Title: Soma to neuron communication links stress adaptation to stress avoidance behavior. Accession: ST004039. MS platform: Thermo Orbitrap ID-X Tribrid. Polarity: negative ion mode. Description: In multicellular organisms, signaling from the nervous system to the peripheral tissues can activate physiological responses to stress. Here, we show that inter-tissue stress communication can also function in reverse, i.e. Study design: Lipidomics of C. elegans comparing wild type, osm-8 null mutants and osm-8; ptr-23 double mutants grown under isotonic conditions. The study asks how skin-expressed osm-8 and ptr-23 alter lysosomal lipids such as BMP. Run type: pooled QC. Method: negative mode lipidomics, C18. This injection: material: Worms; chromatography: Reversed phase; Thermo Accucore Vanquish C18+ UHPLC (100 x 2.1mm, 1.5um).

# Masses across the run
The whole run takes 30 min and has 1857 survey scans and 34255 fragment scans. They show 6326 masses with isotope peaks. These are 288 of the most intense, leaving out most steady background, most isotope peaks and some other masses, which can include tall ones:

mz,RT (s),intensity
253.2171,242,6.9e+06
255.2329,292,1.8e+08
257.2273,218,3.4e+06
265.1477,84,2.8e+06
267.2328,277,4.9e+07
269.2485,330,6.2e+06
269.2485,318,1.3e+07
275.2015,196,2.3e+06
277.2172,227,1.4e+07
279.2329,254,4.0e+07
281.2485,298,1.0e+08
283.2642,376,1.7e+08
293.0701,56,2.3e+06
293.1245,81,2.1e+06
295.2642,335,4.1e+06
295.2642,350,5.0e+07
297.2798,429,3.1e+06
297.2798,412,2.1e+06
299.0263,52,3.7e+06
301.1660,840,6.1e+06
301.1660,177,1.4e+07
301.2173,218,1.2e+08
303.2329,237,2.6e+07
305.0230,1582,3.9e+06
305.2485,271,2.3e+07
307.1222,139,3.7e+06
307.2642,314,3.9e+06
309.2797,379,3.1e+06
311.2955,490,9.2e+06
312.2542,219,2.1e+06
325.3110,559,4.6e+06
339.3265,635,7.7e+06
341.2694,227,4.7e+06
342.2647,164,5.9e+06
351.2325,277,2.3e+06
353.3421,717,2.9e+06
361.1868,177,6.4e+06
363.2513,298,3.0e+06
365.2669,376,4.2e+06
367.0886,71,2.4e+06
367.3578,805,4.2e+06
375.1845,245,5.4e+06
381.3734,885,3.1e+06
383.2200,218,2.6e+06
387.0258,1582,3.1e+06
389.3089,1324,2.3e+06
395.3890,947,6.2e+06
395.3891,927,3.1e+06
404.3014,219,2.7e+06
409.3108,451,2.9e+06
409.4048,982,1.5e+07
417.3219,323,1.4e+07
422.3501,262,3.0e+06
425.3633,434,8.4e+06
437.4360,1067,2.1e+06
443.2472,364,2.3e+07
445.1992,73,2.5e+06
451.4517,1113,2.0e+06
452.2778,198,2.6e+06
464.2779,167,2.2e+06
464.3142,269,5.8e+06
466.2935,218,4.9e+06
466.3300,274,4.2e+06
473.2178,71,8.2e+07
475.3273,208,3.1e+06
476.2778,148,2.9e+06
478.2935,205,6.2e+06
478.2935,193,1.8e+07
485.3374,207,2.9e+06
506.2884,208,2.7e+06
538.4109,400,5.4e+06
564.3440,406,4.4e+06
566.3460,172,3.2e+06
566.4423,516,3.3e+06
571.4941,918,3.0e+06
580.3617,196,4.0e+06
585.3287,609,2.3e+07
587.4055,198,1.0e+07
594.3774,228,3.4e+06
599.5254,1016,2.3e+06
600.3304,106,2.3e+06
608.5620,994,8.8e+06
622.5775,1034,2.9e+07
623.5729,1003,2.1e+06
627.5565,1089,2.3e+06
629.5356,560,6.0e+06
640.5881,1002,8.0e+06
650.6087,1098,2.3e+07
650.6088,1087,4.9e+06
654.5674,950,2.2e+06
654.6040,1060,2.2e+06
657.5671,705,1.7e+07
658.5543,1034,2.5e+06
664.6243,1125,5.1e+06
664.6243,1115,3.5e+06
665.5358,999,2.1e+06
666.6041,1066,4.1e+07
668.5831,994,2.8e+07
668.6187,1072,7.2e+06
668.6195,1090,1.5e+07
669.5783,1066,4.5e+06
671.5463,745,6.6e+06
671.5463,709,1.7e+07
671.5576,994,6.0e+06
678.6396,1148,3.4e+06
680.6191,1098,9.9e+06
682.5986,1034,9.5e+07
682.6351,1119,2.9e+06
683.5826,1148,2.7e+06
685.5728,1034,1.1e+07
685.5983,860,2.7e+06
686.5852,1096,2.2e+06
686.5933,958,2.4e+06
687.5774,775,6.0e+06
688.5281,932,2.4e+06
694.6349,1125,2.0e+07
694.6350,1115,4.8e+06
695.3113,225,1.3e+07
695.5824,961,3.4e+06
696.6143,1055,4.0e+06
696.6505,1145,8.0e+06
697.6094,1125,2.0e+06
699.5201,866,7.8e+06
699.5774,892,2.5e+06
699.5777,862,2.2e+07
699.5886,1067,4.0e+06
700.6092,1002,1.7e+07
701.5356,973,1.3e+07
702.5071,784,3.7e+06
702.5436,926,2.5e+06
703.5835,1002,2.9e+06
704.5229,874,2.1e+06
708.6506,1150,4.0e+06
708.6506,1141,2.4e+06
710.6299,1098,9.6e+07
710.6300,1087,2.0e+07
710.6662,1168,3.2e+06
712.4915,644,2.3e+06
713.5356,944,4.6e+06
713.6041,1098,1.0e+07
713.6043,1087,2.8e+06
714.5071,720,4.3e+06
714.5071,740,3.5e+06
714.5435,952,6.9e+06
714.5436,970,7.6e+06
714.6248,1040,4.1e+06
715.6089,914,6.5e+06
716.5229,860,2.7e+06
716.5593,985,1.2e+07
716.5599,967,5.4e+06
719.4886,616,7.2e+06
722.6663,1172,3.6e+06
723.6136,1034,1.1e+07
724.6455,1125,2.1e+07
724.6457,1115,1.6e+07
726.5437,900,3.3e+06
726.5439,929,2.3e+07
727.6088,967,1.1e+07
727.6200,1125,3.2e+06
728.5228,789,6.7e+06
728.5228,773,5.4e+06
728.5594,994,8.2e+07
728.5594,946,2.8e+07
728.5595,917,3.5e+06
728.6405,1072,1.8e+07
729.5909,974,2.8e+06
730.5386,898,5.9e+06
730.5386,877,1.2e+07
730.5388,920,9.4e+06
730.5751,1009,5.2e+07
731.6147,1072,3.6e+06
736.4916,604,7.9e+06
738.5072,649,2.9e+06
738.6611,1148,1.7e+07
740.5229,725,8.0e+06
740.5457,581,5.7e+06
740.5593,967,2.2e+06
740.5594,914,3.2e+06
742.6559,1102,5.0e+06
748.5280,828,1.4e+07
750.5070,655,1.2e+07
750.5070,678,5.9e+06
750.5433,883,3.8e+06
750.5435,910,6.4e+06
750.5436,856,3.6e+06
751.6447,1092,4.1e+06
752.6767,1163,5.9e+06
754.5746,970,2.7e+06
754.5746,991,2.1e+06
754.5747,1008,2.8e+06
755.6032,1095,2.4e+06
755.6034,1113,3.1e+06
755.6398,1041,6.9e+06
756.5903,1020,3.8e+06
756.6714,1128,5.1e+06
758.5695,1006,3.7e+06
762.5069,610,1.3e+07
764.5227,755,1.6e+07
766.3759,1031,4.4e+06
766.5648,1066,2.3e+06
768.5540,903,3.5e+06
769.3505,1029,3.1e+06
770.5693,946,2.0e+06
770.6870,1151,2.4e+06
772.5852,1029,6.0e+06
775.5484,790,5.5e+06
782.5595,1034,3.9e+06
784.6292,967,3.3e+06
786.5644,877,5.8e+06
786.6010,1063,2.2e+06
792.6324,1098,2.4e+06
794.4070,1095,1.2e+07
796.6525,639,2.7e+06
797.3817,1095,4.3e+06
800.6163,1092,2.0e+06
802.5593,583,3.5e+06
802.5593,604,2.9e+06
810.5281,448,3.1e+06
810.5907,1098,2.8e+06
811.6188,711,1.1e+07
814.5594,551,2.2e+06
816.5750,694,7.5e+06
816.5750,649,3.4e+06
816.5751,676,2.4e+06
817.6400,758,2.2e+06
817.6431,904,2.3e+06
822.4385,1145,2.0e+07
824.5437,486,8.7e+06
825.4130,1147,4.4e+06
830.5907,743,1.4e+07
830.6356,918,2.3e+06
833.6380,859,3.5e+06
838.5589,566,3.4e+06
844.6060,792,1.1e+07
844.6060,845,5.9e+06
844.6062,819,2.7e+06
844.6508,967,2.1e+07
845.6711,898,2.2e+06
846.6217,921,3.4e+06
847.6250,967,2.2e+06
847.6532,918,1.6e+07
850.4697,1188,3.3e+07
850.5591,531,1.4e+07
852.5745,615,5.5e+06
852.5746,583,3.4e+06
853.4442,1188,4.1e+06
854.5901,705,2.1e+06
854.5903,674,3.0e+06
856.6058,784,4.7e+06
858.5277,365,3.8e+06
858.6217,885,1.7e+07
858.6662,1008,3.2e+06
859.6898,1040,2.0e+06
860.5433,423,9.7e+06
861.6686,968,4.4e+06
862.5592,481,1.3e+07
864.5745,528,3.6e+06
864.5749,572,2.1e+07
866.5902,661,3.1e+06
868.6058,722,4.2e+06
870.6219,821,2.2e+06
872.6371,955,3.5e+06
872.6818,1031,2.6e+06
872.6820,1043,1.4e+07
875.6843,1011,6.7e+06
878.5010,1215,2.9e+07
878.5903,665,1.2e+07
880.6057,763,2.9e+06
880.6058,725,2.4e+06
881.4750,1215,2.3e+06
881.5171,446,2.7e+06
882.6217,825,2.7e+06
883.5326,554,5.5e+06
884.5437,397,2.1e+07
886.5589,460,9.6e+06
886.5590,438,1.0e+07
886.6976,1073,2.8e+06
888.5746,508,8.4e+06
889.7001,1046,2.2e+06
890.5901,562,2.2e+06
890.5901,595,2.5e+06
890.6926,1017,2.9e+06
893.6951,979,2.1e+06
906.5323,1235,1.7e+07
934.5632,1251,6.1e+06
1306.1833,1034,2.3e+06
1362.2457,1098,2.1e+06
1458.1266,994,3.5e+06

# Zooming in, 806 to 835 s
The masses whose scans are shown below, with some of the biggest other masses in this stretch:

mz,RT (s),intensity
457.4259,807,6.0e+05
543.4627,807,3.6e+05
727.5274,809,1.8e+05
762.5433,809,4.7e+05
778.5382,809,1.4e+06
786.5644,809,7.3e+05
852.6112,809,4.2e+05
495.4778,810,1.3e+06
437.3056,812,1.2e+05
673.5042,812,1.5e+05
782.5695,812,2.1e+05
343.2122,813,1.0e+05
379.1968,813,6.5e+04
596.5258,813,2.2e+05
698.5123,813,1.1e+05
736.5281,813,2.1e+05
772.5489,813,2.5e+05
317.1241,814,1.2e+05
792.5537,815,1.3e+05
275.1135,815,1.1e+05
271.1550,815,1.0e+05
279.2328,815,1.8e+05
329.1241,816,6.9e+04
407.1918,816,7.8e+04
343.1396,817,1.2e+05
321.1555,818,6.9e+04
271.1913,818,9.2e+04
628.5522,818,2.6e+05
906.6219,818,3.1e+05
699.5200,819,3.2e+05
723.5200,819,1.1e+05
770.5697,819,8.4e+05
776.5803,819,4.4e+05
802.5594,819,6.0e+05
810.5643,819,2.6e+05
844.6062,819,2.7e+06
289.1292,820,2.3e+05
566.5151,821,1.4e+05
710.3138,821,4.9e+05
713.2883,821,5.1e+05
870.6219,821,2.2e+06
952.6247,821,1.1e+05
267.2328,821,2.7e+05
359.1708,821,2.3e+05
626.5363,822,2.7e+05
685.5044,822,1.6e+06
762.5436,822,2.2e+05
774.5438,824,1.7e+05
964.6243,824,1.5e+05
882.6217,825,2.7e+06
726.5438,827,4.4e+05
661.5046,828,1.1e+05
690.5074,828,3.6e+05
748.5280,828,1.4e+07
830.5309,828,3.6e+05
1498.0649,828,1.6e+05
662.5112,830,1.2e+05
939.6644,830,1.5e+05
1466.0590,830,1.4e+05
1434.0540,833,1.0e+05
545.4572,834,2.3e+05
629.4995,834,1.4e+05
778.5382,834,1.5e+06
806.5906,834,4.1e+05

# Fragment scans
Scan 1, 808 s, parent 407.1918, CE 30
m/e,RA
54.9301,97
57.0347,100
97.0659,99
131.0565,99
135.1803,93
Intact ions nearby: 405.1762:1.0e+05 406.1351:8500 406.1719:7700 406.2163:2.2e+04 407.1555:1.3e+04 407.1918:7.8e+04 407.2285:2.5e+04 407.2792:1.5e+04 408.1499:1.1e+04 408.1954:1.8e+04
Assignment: Tentative composition C18H31O10-.

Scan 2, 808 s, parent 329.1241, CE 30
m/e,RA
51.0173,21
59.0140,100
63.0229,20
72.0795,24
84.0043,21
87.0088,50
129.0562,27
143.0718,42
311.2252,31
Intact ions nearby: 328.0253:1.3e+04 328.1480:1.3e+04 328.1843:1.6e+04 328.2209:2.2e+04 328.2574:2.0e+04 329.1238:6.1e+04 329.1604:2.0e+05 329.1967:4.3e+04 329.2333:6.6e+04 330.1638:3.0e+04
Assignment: Ion formula C15H21O8-; adduct and structure open. A better scan would help confirm this. (p = 0.96) The spectrum may be mixed.
Fragment ions: 143.0718 C7H11O3-; 129.0562 C6H9O3-; 87.0088 C3H3O3-; 59.0140 C2H3O2-

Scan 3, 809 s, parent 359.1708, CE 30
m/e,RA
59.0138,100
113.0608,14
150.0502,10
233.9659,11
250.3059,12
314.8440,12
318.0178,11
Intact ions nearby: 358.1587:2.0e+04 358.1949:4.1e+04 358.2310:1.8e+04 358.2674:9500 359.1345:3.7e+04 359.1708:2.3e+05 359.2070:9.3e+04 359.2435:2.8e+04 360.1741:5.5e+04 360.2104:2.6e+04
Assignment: Tentative composition C17H27O8-. (p = 0.65).
Fragment ions: 113.0608 C6H9O2-; 59.0138 C2H3O2-

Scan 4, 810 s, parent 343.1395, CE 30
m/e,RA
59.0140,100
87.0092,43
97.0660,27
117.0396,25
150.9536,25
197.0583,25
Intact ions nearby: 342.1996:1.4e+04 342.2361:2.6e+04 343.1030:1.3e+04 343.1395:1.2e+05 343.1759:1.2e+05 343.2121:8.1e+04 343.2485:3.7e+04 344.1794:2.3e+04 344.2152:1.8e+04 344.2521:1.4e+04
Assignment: Ion formula C16H23O8-; adduct and structure open. A better scan would help confirm this. (p = 0.94) The spectrum may be mixed.
Fragment ions: 97.0660 C6H9O-; 87.0092 C3H3O3-; 59.0140 C2H3O2-

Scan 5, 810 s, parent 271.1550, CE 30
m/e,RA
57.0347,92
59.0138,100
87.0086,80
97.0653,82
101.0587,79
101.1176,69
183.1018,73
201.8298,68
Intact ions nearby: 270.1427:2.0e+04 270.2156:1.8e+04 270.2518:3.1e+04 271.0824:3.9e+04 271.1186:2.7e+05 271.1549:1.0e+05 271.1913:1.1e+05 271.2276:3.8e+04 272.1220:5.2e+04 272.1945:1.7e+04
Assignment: Tentative composition C14H23O5-. (p = 0.59) The spectrum may be mixed.
Fragment ions: 183.1018 C10H15O3- loss of C4H8O2; 97.0653 C6H9O-; 87.0086 C3H3O3-; 59.0138 C2H3O2-; 57.0347 C3H5O-

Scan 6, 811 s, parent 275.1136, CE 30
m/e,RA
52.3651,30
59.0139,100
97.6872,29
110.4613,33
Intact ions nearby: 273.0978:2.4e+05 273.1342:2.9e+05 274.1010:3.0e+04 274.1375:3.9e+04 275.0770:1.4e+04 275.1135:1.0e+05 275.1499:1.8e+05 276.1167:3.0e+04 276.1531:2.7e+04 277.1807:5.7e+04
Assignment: Ion formula C12H19O7-; adduct and structure open. A better scan would help confirm this. (p = 0.92) The spectrum may be mixed.
Fragment ions: 59.0139 C2H3O2-

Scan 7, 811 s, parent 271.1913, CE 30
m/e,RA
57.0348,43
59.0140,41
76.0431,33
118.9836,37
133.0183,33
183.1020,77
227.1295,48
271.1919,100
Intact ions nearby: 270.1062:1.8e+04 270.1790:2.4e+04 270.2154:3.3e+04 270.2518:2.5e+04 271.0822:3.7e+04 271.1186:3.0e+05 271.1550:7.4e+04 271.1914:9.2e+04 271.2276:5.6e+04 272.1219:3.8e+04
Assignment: Tentative composition C15H27O4-. (p = 0.65) The spectrum may be mixed.
Fragment ions: 271.1919 precursor; 227.1295 C12H19O4- loss of C3H8; 183.1020 C10H15O3- loss of C5H12O; 59.0140 C2H3O2-; 57.0348 C3H5O-

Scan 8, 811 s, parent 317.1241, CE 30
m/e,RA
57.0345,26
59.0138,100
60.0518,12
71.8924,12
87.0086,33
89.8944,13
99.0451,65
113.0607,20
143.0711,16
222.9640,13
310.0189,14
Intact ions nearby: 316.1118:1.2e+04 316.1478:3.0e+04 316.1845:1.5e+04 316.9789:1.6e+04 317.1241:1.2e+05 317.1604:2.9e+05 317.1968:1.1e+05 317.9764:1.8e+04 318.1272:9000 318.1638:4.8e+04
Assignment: Tentative composition C14H21O8-. (p = 0.57) The spectrum may be mixed.
Fragment ions: 143.0711 C7H11O3-; 113.0607 C6H9O2-; 99.0451 C5H7O2-; 87.0086 C3H3O3-; 59.0138 C2H3O2-; 57.0345 C3H5O-

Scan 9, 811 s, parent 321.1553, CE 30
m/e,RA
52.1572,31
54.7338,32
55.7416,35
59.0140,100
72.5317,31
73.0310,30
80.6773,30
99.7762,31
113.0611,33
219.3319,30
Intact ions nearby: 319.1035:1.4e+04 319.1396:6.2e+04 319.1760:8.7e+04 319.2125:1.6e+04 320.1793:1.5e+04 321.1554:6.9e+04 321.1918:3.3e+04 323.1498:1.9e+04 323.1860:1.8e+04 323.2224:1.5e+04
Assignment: Tentative composition C14H25O8-. Some main peaks are unassigned, so the spectrum may be mixed.

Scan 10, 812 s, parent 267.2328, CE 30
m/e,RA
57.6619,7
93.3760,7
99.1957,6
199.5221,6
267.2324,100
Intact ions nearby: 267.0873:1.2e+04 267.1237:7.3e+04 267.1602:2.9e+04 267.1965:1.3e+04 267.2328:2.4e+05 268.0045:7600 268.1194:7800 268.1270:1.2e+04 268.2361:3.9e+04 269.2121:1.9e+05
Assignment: Tentative composition C17H31O2-. Another ion of the same compound would help confirm this.

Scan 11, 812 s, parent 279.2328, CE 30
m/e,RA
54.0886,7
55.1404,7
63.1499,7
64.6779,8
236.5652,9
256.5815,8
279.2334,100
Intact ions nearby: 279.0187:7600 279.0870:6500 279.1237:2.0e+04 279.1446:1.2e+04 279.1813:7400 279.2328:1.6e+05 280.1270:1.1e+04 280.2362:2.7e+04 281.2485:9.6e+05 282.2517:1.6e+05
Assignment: Tentative composition C18H31O2-. A better scan would help confirm this.

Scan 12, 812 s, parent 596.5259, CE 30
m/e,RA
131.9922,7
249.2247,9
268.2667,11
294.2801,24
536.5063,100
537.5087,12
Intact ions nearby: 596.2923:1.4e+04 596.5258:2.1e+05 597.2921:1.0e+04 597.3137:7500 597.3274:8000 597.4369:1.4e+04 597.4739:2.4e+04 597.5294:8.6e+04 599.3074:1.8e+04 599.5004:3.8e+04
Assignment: Ion formula C36H70NO5-; adduct and structure open.

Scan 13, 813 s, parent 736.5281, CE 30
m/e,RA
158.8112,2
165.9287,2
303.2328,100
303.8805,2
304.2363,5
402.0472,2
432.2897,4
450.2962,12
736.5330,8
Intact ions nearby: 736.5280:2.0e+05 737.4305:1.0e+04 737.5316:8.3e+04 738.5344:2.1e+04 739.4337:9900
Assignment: Ion C42H75NO7P-, likely [M-H]- of C42H76NO7P; structure open. (p = 0.98). Likely class: Glycerophospholipids.
Fragment ions: 736.5330 precursor; 303.2328 C20H31O2-

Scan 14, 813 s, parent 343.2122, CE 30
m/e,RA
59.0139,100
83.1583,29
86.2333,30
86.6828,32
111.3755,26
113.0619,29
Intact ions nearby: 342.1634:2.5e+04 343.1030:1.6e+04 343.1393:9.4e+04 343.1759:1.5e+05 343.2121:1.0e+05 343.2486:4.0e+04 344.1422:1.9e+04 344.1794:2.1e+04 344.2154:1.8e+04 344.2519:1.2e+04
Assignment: Ion formula C18H31O6-; adduct and structure open. A better scan would help confirm this. The spectrum may be mixed.

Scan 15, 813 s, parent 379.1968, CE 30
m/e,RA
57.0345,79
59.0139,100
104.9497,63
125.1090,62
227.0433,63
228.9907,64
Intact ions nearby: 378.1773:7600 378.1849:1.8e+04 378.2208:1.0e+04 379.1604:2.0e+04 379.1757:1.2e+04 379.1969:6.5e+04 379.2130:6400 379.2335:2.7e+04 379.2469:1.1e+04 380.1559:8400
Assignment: Tentative composition C17H31O9-. A better scan would help confirm this. Some main peaks are unassigned, so the spectrum may be mixed. The spectrum may be mixed.

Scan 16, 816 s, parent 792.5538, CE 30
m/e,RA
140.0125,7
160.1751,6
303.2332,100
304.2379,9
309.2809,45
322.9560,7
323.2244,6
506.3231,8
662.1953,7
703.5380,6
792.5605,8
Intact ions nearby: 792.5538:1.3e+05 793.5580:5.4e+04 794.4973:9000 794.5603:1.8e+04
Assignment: [M-H]- of PE 20:1_20:4, C45H80NO8P (rule-based lipid annotation).
Fragment ions: 792.5605 precursor; 303.2332 C20H31O2-; 140.0125 C2H7NO4P-

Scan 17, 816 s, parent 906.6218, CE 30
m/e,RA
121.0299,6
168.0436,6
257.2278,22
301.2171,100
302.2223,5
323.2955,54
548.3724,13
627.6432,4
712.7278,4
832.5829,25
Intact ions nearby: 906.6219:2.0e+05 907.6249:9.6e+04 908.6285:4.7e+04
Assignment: Lipid: PC 20:5_21:1 (C49H86NO8P, [M+CH3COO]-).
Fragment ions: 627.6432 C44H83O-; 548.3724 C28H55NO7P-; 323.2955 C21H39O2-; 301.2171 C20H29O2-; 257.2278 C19H29-; 168.0436 C4H11NO4P-; 121.0299 C7H5O2-

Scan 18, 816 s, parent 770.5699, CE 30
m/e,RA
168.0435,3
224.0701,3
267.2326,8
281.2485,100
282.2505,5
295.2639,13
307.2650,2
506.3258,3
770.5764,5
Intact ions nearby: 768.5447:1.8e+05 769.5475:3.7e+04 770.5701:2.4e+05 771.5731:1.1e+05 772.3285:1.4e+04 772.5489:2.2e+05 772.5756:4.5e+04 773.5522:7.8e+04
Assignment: Ion C43H81NO8P-, likely [M-H]- of C43H82NO8P; structure open. (p = 0.99). Likely class: Glycerophospholipids.
Fragment ions: 770.5764 precursor; 295.2639 C19H35O2-; 281.2485 C18H33O2-; 267.2326 C17H31O2-

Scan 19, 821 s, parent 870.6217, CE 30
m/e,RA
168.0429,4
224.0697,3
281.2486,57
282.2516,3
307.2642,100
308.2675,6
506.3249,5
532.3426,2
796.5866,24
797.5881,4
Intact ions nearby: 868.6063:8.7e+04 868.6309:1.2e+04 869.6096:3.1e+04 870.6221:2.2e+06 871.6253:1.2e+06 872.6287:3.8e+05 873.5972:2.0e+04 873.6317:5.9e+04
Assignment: PC 18:1_20:2, C46H86NO8P, [M+CH3COO]-; phosphatidylcholine by its class-specific fragments. Chain lengths come from the fragments; sn-positions and double-bond positions are open.
Fragment ions: 796.5866 C45H83NO8P- loss of C3H6O2; 506.3249 C25H49NO7P-; 307.2642 C20H35O2-; 281.2486 C18H33O2-

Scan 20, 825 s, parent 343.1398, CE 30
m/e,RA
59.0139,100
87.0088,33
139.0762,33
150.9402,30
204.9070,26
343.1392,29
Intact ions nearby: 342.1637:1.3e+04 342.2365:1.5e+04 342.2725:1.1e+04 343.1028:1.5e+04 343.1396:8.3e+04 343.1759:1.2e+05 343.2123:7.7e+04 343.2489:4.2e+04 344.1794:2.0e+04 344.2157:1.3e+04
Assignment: Ion formula C16H23O8-; adduct and structure open. A better scan would help confirm this. (p = 0.95) The spectrum may be mixed.
Fragment ions: 343.1392 precursor; 139.0762 C8H11O2-; 87.0088 C3H3O3-; 59.0139 C2H3O2-

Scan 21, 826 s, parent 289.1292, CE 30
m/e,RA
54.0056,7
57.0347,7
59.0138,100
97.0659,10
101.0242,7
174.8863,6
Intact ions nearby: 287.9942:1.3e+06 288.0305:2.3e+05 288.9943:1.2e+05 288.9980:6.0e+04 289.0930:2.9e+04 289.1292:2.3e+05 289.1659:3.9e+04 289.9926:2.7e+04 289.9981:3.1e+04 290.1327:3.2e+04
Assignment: Tentative composition C13H21O7-. (p = 0.77) The spectrum may be mixed.
Fragment ions: 101.0242 C4H5O3-; 97.0659 C6H9O-; 59.0138 C2H3O2-; 57.0347 C3H5O-

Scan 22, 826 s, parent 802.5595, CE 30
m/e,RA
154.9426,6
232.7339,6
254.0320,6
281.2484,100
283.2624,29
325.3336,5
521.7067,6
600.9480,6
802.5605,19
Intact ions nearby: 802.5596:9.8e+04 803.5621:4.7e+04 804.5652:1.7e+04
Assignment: Tentative composition C43H81NO10P-. (p = 0.83).
Chance of each structure for C43H82NO10P [M-H]-: CCCCCCCCC=CCCCCCCCC(=O)OC(COC(=O)CCCCCCCCCCCCCCCCC)COP(=O)(O)OCCNCC(=O)O (9%); CCCCCCCCC=CCCCCCCCC(=O)OCC(COP(=O)(O)OCC(N)(CO)CO)OC(=O)CCCCCCCC=CCCCCCCCC (7%); something else (84%)
Fragment ions: 802.5605 precursor; 281.2484 C18H33O2-

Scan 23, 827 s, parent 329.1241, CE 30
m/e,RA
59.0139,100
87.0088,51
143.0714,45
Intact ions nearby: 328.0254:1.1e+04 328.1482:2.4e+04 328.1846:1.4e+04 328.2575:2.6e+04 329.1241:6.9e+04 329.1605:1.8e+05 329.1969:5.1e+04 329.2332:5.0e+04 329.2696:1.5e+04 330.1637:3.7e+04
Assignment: Ion formula C15H21O8-; adduct and structure open. A better scan would help confirm this. (p = 0.90) The spectrum may be mixed.
Fragment ions: 143.0714 C7H11O3-; 87.0088 C3H3O3-; 59.0139 C2H3O2-

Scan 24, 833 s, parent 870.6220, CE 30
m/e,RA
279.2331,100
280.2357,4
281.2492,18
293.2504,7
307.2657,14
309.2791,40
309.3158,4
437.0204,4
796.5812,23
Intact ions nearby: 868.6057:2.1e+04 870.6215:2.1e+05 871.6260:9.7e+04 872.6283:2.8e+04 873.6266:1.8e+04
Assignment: Lipid PC 38:3 (C46H86NO8P, [M+CH3COO]-); chains and positions are not fixed. (p = 1.00).
Fragment ions: 309.2791 C20H37O2-; 281.2492 C18H33O2-; 279.2331 C18H31O2-

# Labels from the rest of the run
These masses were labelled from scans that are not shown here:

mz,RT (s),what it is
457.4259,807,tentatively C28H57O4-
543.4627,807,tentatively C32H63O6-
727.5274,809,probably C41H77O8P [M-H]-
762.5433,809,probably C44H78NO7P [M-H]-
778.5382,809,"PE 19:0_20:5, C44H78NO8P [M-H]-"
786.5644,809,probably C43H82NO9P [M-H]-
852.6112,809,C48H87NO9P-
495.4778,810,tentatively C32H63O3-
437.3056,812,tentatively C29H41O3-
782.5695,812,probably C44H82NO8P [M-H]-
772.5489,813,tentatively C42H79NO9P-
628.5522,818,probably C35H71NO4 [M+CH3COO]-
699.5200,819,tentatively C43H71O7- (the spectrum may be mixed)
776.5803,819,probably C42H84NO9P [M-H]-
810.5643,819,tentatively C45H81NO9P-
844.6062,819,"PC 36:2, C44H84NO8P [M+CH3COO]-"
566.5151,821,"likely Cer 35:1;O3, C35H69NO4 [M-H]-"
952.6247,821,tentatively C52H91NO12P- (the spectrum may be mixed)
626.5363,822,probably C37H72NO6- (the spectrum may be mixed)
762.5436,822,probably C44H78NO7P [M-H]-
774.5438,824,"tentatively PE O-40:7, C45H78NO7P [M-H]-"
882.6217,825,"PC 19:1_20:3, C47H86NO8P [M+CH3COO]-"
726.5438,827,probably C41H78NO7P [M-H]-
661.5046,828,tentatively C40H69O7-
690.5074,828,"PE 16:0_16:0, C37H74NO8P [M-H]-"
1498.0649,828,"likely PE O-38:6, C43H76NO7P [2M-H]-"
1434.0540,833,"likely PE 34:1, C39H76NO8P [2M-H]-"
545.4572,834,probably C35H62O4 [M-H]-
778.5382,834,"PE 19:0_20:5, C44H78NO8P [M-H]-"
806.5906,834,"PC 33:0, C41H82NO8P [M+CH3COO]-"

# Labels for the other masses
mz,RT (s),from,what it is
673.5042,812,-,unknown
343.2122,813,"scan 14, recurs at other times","probably C18H31O6- (the spectrum may be mixed) (perhaps background, or a peak's tail)"
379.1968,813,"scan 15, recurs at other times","tentatively C17H31O9- (the spectrum may be mixed) (perhaps background, or a peak's tail)"
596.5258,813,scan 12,probably C36H70NO5-
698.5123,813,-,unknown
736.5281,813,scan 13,probably C42H76NO7P [M-H]-
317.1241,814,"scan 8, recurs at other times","tentatively C14H21O8- (the spectrum may be mixed) (perhaps background, or a peak's tail)"
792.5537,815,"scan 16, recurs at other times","PE 20:1_20:4, C45H80NO8P [M-H]- (perhaps background, or a peak's tail)"
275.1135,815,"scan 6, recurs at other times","probably C12H19O7- (the spectrum may be mixed) (perhaps background, or a peak's tail)"
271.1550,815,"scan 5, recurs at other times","tentatively C14H23O5- (the spectrum may be mixed) (perhaps background, or a peak's tail)"
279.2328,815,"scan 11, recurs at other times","tentatively C18H31O2- (perhaps background, or a peak's tail)"
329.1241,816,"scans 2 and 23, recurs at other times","probably C15H21O8- (the spectrum may be mixed) (perhaps background, or a peak's tail)"
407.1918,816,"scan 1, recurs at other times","tentatively C18H31O10- (perhaps background, or a peak's tail)"
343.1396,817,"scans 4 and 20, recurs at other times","probably C16H23O8- (the spectrum may be mixed) (perhaps background, or a peak's tail)"
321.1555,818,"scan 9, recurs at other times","tentatively C14H25O8- (the spectrum may be mixed) (perhaps background, or a peak's tail)"
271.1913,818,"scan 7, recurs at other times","tentatively C15H27O4- (the spectrum may be mixed) (perhaps background, or a peak's tail)"
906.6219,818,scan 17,"PC 20:5_21:1, C49H86NO8P [M+CH3COO]-"
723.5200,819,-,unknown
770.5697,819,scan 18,probably C43H82NO8P [M-H]-
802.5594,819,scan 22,tentatively C43H81NO10P-
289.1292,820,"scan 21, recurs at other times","tentatively C13H21O7- (the spectrum may be mixed) (perhaps background, or a peak's tail)"
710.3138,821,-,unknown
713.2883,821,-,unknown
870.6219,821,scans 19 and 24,"PC 18:1_20:2, C46H86NO8P [M+CH3COO]-"
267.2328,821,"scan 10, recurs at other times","tentatively C17H31O2- (perhaps background, or a peak's tail)"
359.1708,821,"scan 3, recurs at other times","tentatively C17H27O8- (perhaps background, or a peak's tail)"
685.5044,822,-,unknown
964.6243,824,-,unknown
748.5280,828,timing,probably [M-H]- of the molecule that gives 1498.0649 (likely PE O-38:6)
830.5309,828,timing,probably [M-H+CH3COONa]- of the molecule that gives 1498.0649 (likely PE O-38:6)
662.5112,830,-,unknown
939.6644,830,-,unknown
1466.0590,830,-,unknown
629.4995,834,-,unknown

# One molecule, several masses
- At 828 s, 3 masses probably come from one molecule, likely PE O-38:6 (C43H76NO7P): 1498.0649 [2M-H]-, 748.5280 [M-H]- and 830.5309 [M-H+CH3COONa]-.